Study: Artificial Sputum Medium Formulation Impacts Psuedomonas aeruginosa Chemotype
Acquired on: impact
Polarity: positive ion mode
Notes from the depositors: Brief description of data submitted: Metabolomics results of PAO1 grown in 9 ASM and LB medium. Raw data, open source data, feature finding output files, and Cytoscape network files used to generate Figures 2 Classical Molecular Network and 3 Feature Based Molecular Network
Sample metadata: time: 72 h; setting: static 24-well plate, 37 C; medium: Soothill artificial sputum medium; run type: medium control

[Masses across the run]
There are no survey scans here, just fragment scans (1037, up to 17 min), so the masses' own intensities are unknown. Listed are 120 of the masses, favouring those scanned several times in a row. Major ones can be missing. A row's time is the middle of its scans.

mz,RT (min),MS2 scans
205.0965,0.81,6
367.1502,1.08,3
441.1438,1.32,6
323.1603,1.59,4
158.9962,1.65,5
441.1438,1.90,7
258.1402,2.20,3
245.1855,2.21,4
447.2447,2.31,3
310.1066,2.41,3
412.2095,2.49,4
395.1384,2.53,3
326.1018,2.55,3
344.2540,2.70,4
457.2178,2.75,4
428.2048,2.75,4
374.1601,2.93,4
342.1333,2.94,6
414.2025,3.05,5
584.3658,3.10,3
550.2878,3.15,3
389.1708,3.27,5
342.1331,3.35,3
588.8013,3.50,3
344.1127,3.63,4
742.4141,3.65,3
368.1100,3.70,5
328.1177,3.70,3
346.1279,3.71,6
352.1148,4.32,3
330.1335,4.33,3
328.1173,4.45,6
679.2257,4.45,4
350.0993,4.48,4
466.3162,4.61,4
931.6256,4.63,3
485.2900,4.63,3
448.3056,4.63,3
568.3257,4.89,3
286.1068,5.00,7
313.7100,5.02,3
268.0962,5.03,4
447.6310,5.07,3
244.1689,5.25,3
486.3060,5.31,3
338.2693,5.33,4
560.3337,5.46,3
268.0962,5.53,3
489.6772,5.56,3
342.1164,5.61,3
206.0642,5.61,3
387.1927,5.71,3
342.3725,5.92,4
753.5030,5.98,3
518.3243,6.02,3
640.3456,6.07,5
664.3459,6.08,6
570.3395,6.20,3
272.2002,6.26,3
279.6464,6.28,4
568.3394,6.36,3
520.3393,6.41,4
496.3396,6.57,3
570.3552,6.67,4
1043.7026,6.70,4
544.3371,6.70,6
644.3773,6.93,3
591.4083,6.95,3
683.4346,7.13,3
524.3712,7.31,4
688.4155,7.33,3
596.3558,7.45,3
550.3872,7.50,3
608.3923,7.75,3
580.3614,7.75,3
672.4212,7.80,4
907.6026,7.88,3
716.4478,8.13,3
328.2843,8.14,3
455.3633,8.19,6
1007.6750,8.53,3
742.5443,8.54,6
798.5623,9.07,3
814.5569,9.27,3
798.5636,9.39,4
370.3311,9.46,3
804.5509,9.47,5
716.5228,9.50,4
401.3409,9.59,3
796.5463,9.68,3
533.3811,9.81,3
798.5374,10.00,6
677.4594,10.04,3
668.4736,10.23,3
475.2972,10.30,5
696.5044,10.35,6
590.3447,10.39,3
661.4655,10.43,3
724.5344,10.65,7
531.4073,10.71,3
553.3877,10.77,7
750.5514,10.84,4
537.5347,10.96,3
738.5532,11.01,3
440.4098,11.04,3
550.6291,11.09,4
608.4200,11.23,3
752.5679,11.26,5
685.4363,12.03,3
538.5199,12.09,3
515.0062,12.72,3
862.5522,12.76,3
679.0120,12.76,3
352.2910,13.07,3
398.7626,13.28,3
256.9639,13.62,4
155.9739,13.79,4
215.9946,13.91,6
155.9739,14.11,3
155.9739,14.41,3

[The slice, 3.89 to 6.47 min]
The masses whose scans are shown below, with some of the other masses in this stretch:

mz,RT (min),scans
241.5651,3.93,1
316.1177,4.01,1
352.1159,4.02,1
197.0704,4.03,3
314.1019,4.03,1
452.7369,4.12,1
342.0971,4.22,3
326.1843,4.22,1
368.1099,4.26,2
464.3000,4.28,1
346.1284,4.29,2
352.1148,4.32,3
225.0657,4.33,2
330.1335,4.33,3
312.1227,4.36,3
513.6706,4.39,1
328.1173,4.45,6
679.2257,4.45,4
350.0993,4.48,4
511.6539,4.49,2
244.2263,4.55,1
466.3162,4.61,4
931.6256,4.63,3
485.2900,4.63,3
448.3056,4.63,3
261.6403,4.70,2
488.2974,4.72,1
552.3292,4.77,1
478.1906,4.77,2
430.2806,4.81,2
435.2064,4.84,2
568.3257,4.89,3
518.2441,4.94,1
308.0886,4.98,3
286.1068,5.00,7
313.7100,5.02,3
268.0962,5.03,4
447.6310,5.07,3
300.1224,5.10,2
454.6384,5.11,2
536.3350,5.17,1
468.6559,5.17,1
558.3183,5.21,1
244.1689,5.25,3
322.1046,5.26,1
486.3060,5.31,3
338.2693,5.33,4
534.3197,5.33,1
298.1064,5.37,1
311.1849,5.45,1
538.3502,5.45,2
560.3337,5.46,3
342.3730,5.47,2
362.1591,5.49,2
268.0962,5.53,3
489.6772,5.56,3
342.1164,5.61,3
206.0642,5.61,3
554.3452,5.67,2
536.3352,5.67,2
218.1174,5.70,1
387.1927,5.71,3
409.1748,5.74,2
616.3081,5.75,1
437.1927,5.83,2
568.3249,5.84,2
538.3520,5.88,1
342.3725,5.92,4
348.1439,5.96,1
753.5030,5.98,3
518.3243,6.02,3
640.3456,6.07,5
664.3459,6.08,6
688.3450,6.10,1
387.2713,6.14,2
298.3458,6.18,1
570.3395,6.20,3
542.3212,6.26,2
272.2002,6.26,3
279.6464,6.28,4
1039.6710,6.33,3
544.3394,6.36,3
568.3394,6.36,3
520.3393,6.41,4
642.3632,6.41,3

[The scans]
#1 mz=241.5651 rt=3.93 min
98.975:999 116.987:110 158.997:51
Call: Likely inorganic or metal-containing ion.

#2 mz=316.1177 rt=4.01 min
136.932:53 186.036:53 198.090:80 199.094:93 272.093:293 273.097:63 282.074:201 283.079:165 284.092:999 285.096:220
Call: Ion formula probably C17H18NO5+.
Assigned peaks:
284.092 C16H14NO4+
272.093 C15H14NO4+

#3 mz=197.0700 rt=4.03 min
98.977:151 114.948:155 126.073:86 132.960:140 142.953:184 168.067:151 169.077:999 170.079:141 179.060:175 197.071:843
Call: Ion formula probably C12H9N2O+.
Assigned peaks:
197.071 precursor
179.060 C12H7N2+
169.077 C11H9N2+

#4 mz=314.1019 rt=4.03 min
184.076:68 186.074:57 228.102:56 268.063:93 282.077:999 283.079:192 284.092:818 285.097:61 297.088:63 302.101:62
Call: The ion is C17H16NO5+.
Assigned peaks:
284.092 C16H14NO4+
282.077 C16H12NO4+
228.102 C14H14NO2+

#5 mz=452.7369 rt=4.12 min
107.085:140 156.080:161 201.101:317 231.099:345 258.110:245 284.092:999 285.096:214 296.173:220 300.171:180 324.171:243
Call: Low-mass fragments fit 156.080 C11H10N+.

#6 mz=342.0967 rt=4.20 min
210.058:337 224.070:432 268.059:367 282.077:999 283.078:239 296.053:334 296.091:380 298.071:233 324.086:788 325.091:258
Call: C18H16NO6+; most likely C18H15NO6 as [M+H]+. No structure assigned.
Assigned peaks:
324.086 C18H14NO5+
298.071 C16H12NO5+
296.091 C17H14NO4+
282.077 C16H12NO4+
268.059 C15H10NO4+
224.070 C14H10NO2+

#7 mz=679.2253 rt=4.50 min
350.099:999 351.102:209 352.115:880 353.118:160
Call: Ranked ion formulas (unconfirmed): C36H36N2NaO10+, score 0.11.

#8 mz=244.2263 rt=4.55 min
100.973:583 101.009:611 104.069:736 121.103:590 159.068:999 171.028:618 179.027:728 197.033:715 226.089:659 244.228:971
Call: Ion formula probably C14H30NO2+. Much of the strong signal is not assigned to this ion.

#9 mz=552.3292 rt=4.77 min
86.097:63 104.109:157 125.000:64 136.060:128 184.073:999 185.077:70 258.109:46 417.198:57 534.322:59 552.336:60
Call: A weak lead: LPC 18:2;O2, C26H50NO9P, [M+H]+.
Assigned peaks:
552.336 precursor
534.322 C26H49NO8P+
258.109 C8H21NO6P+
136.060 C4H10NO4+
125.000 C2H6O4P+
86.097 C5H12N+

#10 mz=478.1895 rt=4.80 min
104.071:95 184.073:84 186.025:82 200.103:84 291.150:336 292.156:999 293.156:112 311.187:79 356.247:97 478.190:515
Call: Low-mass fragments fit 104.071 C4H10NO2+.

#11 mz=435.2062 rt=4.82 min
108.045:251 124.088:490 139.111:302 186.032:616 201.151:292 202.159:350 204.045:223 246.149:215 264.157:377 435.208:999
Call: Low-mass fragments fit 108.045 C6H6NO+. Ranked ion formulas (unconfirmed): C21H31N4O4S+, score 0.13.

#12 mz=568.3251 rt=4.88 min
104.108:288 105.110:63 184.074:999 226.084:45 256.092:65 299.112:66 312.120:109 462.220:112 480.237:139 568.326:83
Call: C26H51NO10P+; most likely C26H50NO10P as [M+H]+. No structure assigned. Likely class: Glycerophospholipids.
Candidates for C26H50NO10P [M+H]+, with the chance of each:
CCCCCC(C=CC=CCCCCCCCC(=O)OC(COO)COP(=O)([O-])OCC[N+](C)(C)C)OO (in silico) 4%
CCCCCC=CC=CC(CCCCCCCC(=O)OC(COO)COP(=O)([O-])OCC[N+](C)(C)C)OO (in silico) 4%
CCCCCC(C=CC=CCCCCCCCC(=O)OCC(COP(=O)([O-])OCC[N+](C)(C)C)OO)OO (in silico) 3%
something else 89%
Assigned peaks:
568.326 precursor
480.237 C21H39NO9P+
312.120 C11H23NO7P+
299.112 C14H19O7+
226.084 C7H17NO5P+
104.108 C5H14NO+

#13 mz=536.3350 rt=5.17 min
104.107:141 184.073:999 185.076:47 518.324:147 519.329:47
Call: A weak lead: LPC 18:2;O, C26H50NO8P, [M+H]+.
Assigned peaks:
518.324 C26H49NO7P+
104.107 C5H14NO+

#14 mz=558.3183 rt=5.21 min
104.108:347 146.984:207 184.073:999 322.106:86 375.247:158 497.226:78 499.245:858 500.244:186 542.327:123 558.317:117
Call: Comes out with scan 13, and together they fit one molecule, C26H50NO8P, as [M+H]+ there and [M+Na]+ here. That would make the ion C26H50NNaO8P+.
Assigned peaks:
558.317 precursor
499.245 C23H41NaO8P+
322.106 C12H21NO7P+
146.984 C4H4O4P+

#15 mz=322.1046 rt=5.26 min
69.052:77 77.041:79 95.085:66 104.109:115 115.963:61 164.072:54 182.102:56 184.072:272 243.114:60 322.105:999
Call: Low-mass fragments fit 95.085 C7H11+.

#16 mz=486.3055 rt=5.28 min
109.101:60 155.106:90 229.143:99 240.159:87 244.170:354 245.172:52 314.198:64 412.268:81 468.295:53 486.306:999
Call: Neutral losses: H2O to 468.295. Low-mass fragments fit 109.101 C8H13+.

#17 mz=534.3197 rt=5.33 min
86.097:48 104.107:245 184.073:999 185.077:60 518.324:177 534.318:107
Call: Probably PC 18:2, C26H48NO8P, as [M+H]+.
Assigned peaks:
104.107 C5H14NO+
86.097 C5H12N+

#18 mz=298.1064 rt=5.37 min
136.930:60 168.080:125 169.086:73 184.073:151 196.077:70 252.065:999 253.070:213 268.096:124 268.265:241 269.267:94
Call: Ion formula probably C17H16NO4+.
Assigned peaks:
268.096 C16H14NO3+
252.065 C15H10NO3+
168.080 C12H10N+

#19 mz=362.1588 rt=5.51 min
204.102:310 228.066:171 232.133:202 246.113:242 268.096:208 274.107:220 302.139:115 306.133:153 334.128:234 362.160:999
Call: Ion formula probably C19H24NO6+.
Assigned peaks:
362.160 precursor
334.128 C17H20NO6+
306.133 C16H20NO5+
302.139 C17H20NO4+
274.107 C15H16NO4+
268.096 C16H14NO3+
246.113 C14H16NO3+
232.133 C14H18NO2+
228.066 C13H10NO3+
204.102 C12H14NO2+

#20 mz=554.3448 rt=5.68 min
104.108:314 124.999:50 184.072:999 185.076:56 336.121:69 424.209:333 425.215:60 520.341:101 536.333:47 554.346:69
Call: C26H53NO9P+; most likely C26H52NO9P as [M+H]+. No structure assigned.
Candidates for C26H52NO9P [M+H]+, with the chance of each:
CC(=O)OC(COCCCCCCCCCCCCCCCC(=O)O)COP(=O)([O-])OCC[N+](C)(C)C 15%
CCCCCCCCC1OC1CCCCCCCC(=O)OCC(COP(=O)([O-])OCC[N+](C)(C)C)OO (in silico) 6%
something else 79%
Assigned peaks:
554.346 precursor
536.333 C26H51NO8P+
424.209 C18H35NO8P+
124.999 C2H6O4P+
104.108 C5H14NO+

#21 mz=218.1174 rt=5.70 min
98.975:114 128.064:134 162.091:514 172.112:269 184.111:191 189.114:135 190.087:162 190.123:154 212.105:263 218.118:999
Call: Tentatively O=Cc1cc2c3c(c1O)CCCN3CCC2 (C13H15NO2, [M+H]+).
Candidates for C13H15NO2 [M+H]+, with the chance of each:
O=Cc1cc2c3c(c1O)CCCN3CCC2 52%
O=CC1(O)CCN2CCCc3cccc1c32 5%
O=CC1CCN2CCCc3c(O)ccc1c32 4%
something else 39%
Assigned peaks:
218.118 precursor
190.123 C12H16NO+
190.087 C11H12NO2+
189.114 C12H15NO+•
172.112 C12H14N+
162.091 C10H12NO+

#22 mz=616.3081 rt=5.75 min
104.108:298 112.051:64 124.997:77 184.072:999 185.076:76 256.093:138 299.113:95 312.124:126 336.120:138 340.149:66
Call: Ion formula probably C26H51NO13P+.
Assigned peaks:
336.120 C13H23NO7P+
312.124 C18H18NO4+
299.113 C14H19O7+
256.093 C8H19NO6P+
104.108 C5H14NO+

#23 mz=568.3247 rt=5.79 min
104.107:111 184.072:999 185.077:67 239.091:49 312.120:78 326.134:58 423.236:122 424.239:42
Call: A weak lead: PC 18:1;O2, C26H50NO10P, [M+H]+.
Assigned peaks:
423.236 C23H35O7+
326.134 C12H25NO7P+
312.120 C11H23NO7P+
239.091 C12H15O5+
104.107 C5H14NO+

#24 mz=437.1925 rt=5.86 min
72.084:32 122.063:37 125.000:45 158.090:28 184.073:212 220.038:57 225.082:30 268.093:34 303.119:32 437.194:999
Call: No confident match or formula.

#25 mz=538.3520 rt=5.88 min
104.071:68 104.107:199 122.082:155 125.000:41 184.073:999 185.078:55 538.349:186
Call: C26H53NO8P+; most likely C26H52NO8P as [M+H]+. No structure assigned.
Assigned peaks:
538.349 precursor
125.000 C2H6O4P+
122.082 C4H12NO3+
104.107 C5H14NO+
104.071 C4H10NO2+

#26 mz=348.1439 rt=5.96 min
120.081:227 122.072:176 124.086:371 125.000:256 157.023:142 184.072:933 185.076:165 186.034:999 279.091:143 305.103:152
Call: Low-mass fragments fit 124.086 C6H10N3+, 120.081 C8H10N+. Often a marker: 120.081 (phenylalanine immonium); isomers are possible.

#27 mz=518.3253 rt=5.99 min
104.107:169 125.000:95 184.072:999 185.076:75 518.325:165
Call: [M+H]+ of LPC 18:3, C26H48NO7P (rule-based lipid annotation). The chain is known only by its carbons and double bonds.
Assigned peaks:
518.325 precursor
125.000 C2H6O4P+
104.107 C5H14NO+

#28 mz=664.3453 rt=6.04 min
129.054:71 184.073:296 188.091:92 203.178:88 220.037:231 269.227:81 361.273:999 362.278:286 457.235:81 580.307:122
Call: C31H55NO12P+; most likely C31H54NO12P as [M+H]+. No structure assigned.
Candidates for C31H54NO12P [M+H]+, with the chance of each:
CCCCCC=CCC=CCC=CCC=CCCCC(=O)OC(CO)COP(=O)(O)OCCNCC1(O)OCC(O)C(O)C1O (in silico) 15%
CCCCCC=CCC=CCC=CCC=CCCCC(=O)OCC(O)COP(=O)(O)OCCNCC1(O)OCC(O)C(O)C1O (in silico) 5%
something else 80%
Assigned peaks:
457.235 C23H38O7P+
361.273 C23H37O3+
269.227 C20H29+
220.037 C7H11NO5P+
203.178 C15H23+
188.091 C8H14NO4+
129.054 C6H9O3+

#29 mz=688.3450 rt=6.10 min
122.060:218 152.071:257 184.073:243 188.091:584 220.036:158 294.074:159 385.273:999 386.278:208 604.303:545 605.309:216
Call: [M+H]+ of C33H54NO12P; a weak lead is CCC=CCC=CCC=CCC=CCC=CCC=CCCC(=O)OC(CO)COP(=O)(O)OCCNCC1(O)OCC(O)C(O)C1O or something close to it.
Candidates for C33H54NO12P [M+H]+, with the chance of each:
CCC=CCC=CCC=CCC=CCC=CCC=CCCC(=O)OC(CO)COP(=O)(O)OCCNCC1(O)OCC(O)C(O)C1O 37%
CCC=CCC=CCC=CCC=CCC=CCC=CCCC(=O)OCC(O)COP(=O)(O)OCCNCC1(O)OCC(O)C(O)C1O 33%
something else 30%
Assigned peaks:
604.303 C32H47NO8P+
294.074 C10H17NO7P+
220.036 C7H11NO5P+
188.091 C8H14NO4+
152.071 C8H10NO2+
122.060 C7H8NO+

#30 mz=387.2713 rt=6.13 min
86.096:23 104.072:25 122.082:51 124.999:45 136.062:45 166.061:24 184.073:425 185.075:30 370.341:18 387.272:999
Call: Low-mass fragments fit 122.082 C4H12NO3+, 86.096 C5H12N+.

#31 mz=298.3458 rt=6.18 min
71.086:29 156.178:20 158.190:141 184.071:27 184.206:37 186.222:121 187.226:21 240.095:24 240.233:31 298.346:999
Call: Ion formula probably C20H44N+.
Assigned peaks:
298.346 precursor
186.222 C12H28N+
184.206 C12H26N+
158.190 C10H24N+
71.086 C5H11+

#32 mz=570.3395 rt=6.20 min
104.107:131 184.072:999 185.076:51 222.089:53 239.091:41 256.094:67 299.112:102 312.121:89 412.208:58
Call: Low-mass fragments fit 104.107 C5H14NO+. Ranked ion formulas (unconfirmed): C26H53NO10P+, score 0.36.

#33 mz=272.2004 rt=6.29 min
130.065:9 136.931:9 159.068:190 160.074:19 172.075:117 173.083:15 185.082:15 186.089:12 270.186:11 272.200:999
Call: Tentatively 2-Nonylquinolin-4(1h)-One, CCCCCCCCCc1cc(=O)c2ccccc2[nH]1 (C18H25NO, [M+H]+). Likely class: Quinolines and derivatives.
Candidates for C18H25NO [M+H]+, with the chance of each:
2-Nonylquinolin-4(1h)-One, CCCCCCCCCc1cc(=O)c2ccccc2[nH]1 65%
3-methyl-2-octyl-1H-quinolin-4-one, CCCCCCCCc1[nH]c2ccccc2c(=O)c1C 4%
something else 31%
Assigned peaks:
272.200 precursor
172.075 C11H10NO+
159.068 C10H9NO+•
130.065 C9H8N+

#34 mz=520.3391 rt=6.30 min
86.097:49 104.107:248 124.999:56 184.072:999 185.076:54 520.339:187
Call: Lipid: LPC 18:2 (C26H50NO7P, [M+H]+).
Assigned peaks:
520.339 precursor
124.999 C2H6O4P+
104.107 C5H14NO+
86.097 C5H12N+

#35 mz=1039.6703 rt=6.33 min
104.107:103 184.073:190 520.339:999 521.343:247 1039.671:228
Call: Comes out with scan 34, and together they fit one molecule, C26H50NO7P, as [M+H]+ there and [2M+H]+ here. So this ion is probably C52H101N2O14P2+.

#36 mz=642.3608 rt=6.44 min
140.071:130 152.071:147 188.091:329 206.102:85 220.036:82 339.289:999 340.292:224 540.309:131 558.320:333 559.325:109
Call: Low-mass fragments fit 152.071 C8H10NO2+, 140.071 C7H10NO2+.

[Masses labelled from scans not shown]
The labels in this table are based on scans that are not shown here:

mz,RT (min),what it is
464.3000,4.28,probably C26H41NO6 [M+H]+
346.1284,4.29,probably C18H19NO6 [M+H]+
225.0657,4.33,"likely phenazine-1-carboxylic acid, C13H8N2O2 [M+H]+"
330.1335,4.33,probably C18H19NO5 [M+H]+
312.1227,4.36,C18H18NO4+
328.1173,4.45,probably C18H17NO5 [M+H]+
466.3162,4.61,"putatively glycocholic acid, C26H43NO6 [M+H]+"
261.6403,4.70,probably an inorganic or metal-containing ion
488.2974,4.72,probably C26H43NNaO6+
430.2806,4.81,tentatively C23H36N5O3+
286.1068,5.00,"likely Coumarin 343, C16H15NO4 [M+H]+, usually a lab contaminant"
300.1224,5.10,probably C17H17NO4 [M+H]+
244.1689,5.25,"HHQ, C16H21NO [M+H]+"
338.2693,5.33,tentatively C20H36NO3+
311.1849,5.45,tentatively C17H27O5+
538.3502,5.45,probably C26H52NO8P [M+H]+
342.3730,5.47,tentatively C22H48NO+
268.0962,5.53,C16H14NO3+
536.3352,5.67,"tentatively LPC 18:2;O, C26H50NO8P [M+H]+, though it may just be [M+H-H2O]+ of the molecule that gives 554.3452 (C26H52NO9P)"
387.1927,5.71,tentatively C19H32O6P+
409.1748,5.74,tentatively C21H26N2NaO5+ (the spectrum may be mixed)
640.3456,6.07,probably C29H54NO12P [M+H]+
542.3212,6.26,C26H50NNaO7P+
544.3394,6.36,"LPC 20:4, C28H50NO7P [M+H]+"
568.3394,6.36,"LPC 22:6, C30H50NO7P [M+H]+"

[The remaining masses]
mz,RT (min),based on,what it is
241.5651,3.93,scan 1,probably an inorganic or metal-containing ion
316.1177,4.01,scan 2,tentatively C17H18NO5+
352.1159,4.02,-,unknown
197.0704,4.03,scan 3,tentatively C12H9N2O+
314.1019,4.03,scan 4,C17H16NO5+
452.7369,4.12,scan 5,unknown
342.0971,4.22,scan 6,probably C18H15NO6 [M+H]+
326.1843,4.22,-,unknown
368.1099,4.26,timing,probably [M+Na]+ of the molecule that gives 346.1284 (C18H19NO6)
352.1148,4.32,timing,probably [M+Na]+ of the molecule that gives 330.1335 (C18H19NO5)
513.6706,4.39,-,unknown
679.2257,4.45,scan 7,unknown
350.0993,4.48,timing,probably [M+Na]+ of the molecule that gives 328.1173 (C18H17NO5)
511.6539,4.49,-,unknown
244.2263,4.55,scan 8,tentatively C14H30NO2+ (the spectrum may be mixed)
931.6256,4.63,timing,probably [2M+H]+ of the molecule that gives 466.3162 (putatively glycocholic acid)
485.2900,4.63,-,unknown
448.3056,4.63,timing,probably [M+H-H2O]+ of the molecule that gives 466.3162 (putatively glycocholic acid)
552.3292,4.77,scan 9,"tentatively LPC 18:2;O2, C26H50NO9P [M+H]+"
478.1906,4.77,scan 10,unknown
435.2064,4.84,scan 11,unknown
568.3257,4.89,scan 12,probably C26H50NO10P [M+H]+
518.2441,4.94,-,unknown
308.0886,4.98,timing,"probably [M+Na]+ of the molecule that gives 286.1068 (likely Coumarin 343), usually a lab contaminant"
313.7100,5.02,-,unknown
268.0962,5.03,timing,"probably [M+H-H2O]+ of the molecule that gives 286.1068 (likely Coumarin 343), usually a lab contaminant"
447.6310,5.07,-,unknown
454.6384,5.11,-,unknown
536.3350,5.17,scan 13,"tentatively LPC 18:2;O, C26H50NO8P [M+H]+"
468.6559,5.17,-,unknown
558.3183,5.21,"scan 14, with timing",probably [M+Na]+ of the molecule that gives 536.3350 (tentatively LPC 18:2;O)
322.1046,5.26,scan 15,unknown
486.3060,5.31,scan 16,unknown
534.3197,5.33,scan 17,"likely PC 18:2, C26H48NO8P [M+H]+"
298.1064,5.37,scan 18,tentatively C17H16NO4+
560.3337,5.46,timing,probably [M+Na]+ of the molecule that gives 538.3502 (C26H52NO8P)
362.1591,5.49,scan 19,tentatively C19H24NO6+
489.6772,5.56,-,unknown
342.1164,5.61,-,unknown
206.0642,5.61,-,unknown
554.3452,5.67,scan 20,probably C26H52NO9P [M+H]+
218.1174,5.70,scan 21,"tentatively O=Cc1cc2c3c(c1O)CCCN3CCC2, C13H15NO2 [M+H]+"
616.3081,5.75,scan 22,tentatively C26H51NO13P+
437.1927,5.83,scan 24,unknown
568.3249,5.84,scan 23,"tentatively PC 18:1;O2, C26H50NO10P [M+H]+"
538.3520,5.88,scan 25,probably C26H52NO8P [M+H]+
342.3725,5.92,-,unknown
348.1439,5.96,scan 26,unknown
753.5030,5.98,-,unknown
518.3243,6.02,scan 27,"LPC 18:3, C26H48NO7P [M+H]+"
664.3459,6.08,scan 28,probably C31H54NO12P [M+H]+
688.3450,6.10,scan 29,"tentatively CCC=CCC=CCC=CCC=CCC=CCC=CCCC(=O)OC(CO)COP(=O)(O)OCCNCC1(O)OCC(O)C(O)C1O or an isomer, C33H54NO12P [M+H]+"
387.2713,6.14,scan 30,unknown
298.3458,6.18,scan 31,tentatively C20H44N+
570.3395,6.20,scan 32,unknown
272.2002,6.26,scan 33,"tentatively 2-Nonylquinolin-4(1h)-One, C18H25NO [M+H]+"
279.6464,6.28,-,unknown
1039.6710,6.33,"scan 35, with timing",probably [2M+H]+ of the molecule that gives 520.3393 (LPC 18:2)
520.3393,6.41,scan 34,"LPC 18:2, C26H50NO7P [M+H]+"
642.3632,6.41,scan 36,unknown

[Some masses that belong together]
- At 4.29 min, 2 masses probably come from one molecule, C18H19NO6: 346.1284 [M+H]+ and 368.1099 [M+Na]+.
- At 4.33 min, 2 masses probably come from one molecule, C18H19NO5: 330.1335 [M+H]+ and 352.1148 [M+Na]+.
- At 4.45 min, 2 masses probably come from one molecule, C18H17NO5: 328.1173 [M+H]+ and 350.0993 [M+Na]+.
- At 4.61 min, 3 masses probably come from one molecule, putatively glycocholic acid (C26H43NO6): 466.3162 [M+H]+, 448.3056 [M+H-H2O]+ and 931.6256 [2M+H]+.
- At 5.00 min, 3 masses probably come from one molecule, likely Coumarin 343 (C16H15NO4), usually a lab contaminant: 286.1068 [M+H]+, 308.0886 [M+Na]+ and 268.0962 [M+H-H2O]+.
- At 5.17 min, 2 masses probably come from one molecule, tentatively LPC 18:2;O (C26H50NO8P): 536.3350 [M+H]+ and 558.3183 [M+Na]+.
- At 5.45 min, 2 masses probably come from one molecule, C26H52NO8P: 538.3502 [M+H]+ and 560.3337 [M+Na]+.
- At 6.41 min, 2 masses probably come from one molecule, LPC 18:2 (C26H50NO7P): 520.3393 [M+H]+ and 1039.6710 [2M+H]+.